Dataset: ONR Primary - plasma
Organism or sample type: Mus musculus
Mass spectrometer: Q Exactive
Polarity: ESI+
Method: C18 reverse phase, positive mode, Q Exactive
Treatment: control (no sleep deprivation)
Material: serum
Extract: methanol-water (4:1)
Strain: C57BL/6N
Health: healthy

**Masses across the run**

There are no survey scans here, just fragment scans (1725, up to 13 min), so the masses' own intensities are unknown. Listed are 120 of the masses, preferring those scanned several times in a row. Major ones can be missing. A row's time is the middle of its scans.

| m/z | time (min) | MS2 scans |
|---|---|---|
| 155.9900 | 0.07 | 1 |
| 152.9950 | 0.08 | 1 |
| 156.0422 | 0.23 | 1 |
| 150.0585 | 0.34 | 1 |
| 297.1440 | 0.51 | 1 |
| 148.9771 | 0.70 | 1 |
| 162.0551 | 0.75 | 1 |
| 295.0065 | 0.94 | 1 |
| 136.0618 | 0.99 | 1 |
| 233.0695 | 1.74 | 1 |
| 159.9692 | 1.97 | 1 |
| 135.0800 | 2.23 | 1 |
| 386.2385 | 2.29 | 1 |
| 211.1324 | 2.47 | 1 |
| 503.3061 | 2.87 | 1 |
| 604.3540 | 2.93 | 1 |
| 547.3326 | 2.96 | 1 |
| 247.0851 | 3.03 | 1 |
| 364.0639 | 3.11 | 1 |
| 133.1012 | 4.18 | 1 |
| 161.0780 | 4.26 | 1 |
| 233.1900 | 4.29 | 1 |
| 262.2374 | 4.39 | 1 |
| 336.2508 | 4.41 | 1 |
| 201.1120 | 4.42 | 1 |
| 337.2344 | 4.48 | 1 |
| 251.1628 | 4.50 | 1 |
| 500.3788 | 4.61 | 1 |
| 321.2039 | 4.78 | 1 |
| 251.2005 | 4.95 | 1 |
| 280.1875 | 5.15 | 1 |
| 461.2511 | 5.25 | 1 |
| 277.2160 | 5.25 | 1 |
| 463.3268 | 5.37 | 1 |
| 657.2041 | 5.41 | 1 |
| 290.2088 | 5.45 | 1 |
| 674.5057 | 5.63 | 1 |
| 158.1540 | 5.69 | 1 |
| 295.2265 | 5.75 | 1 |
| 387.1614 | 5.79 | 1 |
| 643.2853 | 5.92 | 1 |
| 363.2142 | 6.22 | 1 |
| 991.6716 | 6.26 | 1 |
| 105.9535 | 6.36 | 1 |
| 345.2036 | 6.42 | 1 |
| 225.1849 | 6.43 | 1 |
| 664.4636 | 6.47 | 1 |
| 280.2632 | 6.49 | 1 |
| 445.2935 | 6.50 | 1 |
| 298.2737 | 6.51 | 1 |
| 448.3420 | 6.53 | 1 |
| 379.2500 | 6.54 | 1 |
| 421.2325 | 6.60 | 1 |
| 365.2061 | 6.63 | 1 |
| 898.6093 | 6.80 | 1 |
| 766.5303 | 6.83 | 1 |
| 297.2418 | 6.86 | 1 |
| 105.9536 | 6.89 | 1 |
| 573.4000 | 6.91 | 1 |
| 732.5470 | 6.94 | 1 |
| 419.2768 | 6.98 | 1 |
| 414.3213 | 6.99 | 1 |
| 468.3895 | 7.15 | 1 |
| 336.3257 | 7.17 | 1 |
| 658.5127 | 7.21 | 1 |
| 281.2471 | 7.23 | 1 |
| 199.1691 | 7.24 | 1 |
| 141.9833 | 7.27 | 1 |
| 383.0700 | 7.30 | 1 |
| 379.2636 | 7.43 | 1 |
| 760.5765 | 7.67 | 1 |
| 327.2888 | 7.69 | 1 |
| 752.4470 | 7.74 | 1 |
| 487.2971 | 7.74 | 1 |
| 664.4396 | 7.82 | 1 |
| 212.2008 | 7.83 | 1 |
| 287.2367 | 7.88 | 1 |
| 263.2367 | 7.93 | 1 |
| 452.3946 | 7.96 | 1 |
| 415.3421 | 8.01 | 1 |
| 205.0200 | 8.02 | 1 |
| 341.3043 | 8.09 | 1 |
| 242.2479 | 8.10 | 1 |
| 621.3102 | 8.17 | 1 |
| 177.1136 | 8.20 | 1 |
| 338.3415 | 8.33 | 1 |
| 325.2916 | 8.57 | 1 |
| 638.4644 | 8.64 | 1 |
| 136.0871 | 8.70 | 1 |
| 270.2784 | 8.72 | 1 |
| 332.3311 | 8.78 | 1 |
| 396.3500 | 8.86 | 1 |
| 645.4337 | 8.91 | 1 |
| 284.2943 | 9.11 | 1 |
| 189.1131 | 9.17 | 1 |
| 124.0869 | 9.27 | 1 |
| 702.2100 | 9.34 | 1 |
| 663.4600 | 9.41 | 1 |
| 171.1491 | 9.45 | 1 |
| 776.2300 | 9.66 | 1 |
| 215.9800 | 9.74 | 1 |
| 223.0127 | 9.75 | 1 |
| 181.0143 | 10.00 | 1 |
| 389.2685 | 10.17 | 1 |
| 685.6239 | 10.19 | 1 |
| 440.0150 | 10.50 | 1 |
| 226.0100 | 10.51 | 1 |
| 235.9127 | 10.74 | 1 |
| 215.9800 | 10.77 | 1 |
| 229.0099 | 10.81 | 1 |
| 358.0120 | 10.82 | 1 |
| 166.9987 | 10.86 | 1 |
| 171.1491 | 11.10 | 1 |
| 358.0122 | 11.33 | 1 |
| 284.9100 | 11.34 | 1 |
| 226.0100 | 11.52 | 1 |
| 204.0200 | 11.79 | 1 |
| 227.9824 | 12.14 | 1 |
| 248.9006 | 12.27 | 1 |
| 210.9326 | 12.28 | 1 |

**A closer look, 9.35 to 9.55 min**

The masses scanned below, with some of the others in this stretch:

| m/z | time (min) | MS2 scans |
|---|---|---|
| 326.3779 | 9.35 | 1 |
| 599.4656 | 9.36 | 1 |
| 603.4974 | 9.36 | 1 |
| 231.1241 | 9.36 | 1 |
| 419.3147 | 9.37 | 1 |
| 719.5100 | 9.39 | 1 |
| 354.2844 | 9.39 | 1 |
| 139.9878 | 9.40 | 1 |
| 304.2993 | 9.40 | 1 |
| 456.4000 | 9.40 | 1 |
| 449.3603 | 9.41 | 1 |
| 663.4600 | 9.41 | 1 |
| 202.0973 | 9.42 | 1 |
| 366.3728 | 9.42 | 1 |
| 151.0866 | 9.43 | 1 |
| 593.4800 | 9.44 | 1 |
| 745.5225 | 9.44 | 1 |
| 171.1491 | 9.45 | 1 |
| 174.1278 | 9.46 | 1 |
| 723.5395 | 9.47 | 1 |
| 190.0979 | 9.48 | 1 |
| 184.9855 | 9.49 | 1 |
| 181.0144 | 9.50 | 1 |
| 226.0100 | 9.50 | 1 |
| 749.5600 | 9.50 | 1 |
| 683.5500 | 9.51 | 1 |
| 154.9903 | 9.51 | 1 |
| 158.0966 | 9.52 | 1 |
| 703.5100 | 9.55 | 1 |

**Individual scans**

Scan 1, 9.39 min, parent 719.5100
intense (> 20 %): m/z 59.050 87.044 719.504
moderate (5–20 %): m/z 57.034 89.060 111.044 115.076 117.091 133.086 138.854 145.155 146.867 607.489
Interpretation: Candidate ion formulas, none certain: C42H71O9+, score 0.70. Top candidate: [M+H]+ of C42H70O9. Assuming C42H71O9+: fragments: 117.091 C6H13O2+, 115.076 C6H11O2+, 111.044 C6H7O2+, 87.044 C4H7O2+, 59.050 C3H7O+, 57.034 C3H5O+. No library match.

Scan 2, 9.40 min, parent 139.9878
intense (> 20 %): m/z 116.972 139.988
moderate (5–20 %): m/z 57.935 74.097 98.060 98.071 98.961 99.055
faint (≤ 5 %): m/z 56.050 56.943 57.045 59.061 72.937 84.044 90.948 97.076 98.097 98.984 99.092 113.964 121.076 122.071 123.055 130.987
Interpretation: Reads as nickel adduct ion (NiC4H6N2+).

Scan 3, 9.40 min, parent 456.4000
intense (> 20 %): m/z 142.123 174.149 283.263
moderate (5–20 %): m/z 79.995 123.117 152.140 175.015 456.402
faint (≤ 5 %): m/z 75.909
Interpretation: Small ions: 142.123 C8H16NO+, 123.117 C9H15+. No formula scored well. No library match.

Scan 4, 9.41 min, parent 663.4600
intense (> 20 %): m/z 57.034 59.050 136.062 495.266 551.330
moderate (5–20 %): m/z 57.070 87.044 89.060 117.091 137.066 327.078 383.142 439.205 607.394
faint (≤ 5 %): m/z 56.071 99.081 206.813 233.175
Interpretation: Small ions: 136.062 C5H6N5+, 117.091 C6H13O2+, 89.060 C4H9O2+, 87.044 C4H7O2+, 59.050 C3H7O+, 57.070 C4H9+, 57.034 C3H5O+. Often a marker: 136.062 (protonated adenine); isomers are possible. No formula scored well. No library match.

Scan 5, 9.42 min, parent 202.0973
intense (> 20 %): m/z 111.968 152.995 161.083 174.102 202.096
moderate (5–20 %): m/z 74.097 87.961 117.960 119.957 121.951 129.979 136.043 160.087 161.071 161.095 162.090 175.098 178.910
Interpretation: Precursor loses CO to 174.102, C2H2O to 160.087. Small ions: 174.102 C10H12N3+. No formula scored well. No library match.

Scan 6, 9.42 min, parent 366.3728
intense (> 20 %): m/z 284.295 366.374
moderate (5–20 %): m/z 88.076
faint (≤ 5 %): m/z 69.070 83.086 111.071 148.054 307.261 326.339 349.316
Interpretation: [M+H]+ of C24H47NO; probably N-cyclohexyloctadecanamide, CCCCCCCCCCCCCCCCCC(=O)NC1CCCCC1 or a near isomer.
Peak assignments:
- 69.070 = C5H9+
- 83.086 = C6H11+
- 88.076 = C4H10NO+
- 284.295 = C18H38NO+ (loss of C6H10)
- 366.374 = precursor

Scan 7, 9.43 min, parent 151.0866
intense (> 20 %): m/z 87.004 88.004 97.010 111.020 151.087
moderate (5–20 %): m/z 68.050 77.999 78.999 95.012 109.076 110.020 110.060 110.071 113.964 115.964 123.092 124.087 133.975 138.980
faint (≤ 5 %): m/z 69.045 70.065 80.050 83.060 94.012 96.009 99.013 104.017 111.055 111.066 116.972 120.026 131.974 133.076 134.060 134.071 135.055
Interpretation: Tentative composition C8H11N2O+. Much of the strong signal is not assigned to this ion.

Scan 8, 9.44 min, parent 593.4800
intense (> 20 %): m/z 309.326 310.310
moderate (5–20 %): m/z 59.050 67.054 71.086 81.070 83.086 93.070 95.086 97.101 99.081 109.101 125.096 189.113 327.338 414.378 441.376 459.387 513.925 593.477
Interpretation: Small ions: 109.101 C8H13+, 99.081 C6H11O+, 97.101 C7H13+, 95.086 C7H11+, 93.070 C7H9+, 83.086 C6H11+, 81.070 C6H9+, 71.086 C5H11+, 67.054 C5H7+, 59.050 C3H7O+. No formula scored well. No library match.

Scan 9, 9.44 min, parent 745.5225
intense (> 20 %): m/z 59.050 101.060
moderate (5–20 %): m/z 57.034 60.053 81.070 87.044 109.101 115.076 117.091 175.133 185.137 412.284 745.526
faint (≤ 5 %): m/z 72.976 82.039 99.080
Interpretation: Small ions: 117.091 C6H13O2+, 115.076 C6H11O2+, 109.101 C8H13+, 101.060 C5H9O2+, 87.044 C4H7O2+, 81.070 C6H9+, 59.050 C3H7O+, 57.034 C3H5O+. Candidate ion formulas, none certain: C42H74NaO9+, score 0.23; C44H73O9+, score 0.19. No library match.

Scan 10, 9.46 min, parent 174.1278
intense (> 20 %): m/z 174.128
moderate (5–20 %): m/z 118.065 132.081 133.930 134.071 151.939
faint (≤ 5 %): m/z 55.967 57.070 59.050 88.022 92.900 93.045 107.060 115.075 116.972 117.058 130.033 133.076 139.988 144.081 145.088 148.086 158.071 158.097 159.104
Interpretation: Tentatively 2,2,4-Trimethyl-1,2-dihydroquinoline, CC1=CC(C)(C)Nc2ccccc21 (C12H15N, [M+H]+).
Structure candidates for C12H15N [M+H]+, most likely first:
- 0.62 2,2,4-Trimethyl-1,2-dihydroquinoline, CC1=CC(C)(C)Nc2ccccc21
- 0.38 not listed
Peak assignments:
- 57.070 = C4H9+
- 118.065 = C8H8N+ (loss of C4H8)
- 132.081 = C9H10N+ (loss of C3H6)
- 144.081 = C10H10N+ (loss of C2H6)
- 145.088 = C10H11N+•
- 158.097 = C11H12N+ (loss of CH4)
- 159.104 = C11H13N+•
- 174.128 = precursor

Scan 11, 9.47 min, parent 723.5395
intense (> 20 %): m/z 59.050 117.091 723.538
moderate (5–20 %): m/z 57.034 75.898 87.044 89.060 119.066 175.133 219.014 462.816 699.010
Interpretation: Tentative composition C40H76NaO9+. Another ion of the same compound would help confirm this.
Peak assignments:
- 57.034 = C3H5O+
- 59.050 = C3H7O+
- 87.044 = C4H7O2+
- 117.091 = C6H13O2+
- 175.133 = C9H19O3+
- 219.014 = C7H7O8+
- 723.538 = precursor

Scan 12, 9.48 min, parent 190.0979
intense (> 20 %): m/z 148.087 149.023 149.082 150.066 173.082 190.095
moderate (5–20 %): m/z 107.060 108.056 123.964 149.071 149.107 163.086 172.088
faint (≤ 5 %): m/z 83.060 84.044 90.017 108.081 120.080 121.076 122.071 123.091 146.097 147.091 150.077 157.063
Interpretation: Precursor loses H2O to 172.088, C2H2O to 148.087. Small ions: 149.082 C7H9N4+, 148.087 C8H10N3+, 122.071 C6H8N3+, 108.081 C7H10N+, 108.056 C5H6N3+, 107.060 C6H7N2+. No formula scored well. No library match.

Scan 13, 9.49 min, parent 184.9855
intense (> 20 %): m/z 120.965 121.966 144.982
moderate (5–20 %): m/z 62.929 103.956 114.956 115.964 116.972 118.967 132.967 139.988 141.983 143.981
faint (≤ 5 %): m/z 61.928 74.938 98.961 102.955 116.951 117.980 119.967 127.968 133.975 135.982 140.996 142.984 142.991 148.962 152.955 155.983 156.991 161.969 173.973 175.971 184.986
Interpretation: Reads as inorganic or metal-containing ion.

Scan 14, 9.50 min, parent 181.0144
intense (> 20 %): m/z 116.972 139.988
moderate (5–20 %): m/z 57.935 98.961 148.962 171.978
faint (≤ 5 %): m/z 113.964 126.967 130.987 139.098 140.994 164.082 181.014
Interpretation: Reads as inorganic or metal-containing ion.

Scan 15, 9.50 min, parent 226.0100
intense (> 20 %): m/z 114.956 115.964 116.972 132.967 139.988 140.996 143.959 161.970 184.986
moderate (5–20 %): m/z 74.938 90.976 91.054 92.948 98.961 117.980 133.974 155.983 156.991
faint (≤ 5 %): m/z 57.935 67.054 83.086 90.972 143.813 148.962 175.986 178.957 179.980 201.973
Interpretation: Reads as inorganic or metal-containing ion.

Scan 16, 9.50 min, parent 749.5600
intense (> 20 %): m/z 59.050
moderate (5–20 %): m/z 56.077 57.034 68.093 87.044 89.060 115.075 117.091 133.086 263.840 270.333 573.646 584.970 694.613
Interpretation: Small ions: 117.091 C6H13O2+, 115.075 C6H11O2+, 89.060 C4H9O2+, 87.044 C4H7O2+, 59.050 C3H7O+, 57.034 C3H5O+. No formula scored well. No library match.

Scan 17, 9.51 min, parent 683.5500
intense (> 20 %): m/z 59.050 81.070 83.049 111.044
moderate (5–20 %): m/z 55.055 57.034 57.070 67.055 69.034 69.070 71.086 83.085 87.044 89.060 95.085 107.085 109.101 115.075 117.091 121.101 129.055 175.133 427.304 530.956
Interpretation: Small ions: 129.055 C6H9O3+, 121.101 C9H13+, 111.044 C6H7O2+, 109.101 C8H13+, 107.085 C8H11+, 95.085 C7H11+, 89.060 C4H9O2+, 87.044 C4H7O2+, 83.085 C6H11+, 83.049 C5H7O+, 81.070 C6H9+, 71.086 C5H11+, 69.070 C5H9+, 69.034 C4H5O+, 67.055 C5H7+, 59.050 C3H7O+, 57.070 C4H9+, 57.034 C3H5O+, 55.055 C4H7+. No formula scored well. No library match.

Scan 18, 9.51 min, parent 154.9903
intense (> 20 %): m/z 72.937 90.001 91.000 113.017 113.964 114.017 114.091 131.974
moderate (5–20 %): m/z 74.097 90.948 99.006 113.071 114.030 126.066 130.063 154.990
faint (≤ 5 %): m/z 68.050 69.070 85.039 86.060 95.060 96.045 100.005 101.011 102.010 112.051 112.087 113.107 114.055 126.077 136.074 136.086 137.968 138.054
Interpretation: Reads as iron adduct ion (FeC4H7N2O+).

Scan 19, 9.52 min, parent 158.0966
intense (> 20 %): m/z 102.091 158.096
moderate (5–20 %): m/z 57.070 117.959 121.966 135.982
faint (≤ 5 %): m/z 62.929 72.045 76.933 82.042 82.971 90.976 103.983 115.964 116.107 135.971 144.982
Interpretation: Reads as inorganic or metal-containing ion. A better scan would help confirm this.

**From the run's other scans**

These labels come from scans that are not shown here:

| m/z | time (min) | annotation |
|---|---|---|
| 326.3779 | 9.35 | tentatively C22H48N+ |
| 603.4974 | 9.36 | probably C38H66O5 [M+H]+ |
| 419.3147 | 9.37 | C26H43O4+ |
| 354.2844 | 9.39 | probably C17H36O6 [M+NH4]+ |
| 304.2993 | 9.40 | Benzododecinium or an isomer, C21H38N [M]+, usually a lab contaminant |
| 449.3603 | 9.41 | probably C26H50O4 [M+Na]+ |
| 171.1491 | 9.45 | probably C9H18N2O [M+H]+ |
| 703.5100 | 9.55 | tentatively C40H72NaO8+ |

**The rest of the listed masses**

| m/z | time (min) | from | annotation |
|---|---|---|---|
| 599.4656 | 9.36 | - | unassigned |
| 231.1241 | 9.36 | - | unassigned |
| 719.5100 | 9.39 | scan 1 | unassigned |
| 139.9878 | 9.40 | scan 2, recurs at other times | probably a nickel adduct ion (perhaps background, or a peak's tail) |
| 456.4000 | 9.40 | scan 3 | unassigned |
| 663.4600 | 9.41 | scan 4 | unassigned |
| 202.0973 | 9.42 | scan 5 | unassigned |
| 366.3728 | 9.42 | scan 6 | likely N-cyclohexyloctadecanamide or an isomer, C24H47NO [M+H]+, usually a lab contaminant |
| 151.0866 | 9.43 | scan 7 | tentatively C8H11N2O+ (the spectrum may be mixed) |
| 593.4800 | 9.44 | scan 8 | unassigned |
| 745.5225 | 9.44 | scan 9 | unassigned |
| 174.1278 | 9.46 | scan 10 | tentatively 2,2,4-Trimethyl-1,2-dihydroquinoline, C12H15N [M+H]+, usually a lab contaminant |
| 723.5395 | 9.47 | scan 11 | tentatively C40H76NaO9+ |
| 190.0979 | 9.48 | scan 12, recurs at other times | unassigned (perhaps background, or a peak's tail) |
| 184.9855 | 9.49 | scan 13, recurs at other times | probably an inorganic or metal-containing ion (perhaps background, or a peak's tail) |
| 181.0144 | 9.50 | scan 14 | probably an inorganic or metal-containing ion |
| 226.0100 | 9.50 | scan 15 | probably an inorganic or metal-containing ion |
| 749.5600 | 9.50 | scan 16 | unassigned |
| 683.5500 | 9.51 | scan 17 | unassigned |
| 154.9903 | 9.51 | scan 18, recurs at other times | probably an iron adduct ion (perhaps background, or a peak's tail) |
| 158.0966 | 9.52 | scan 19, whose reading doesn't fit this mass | unassigned |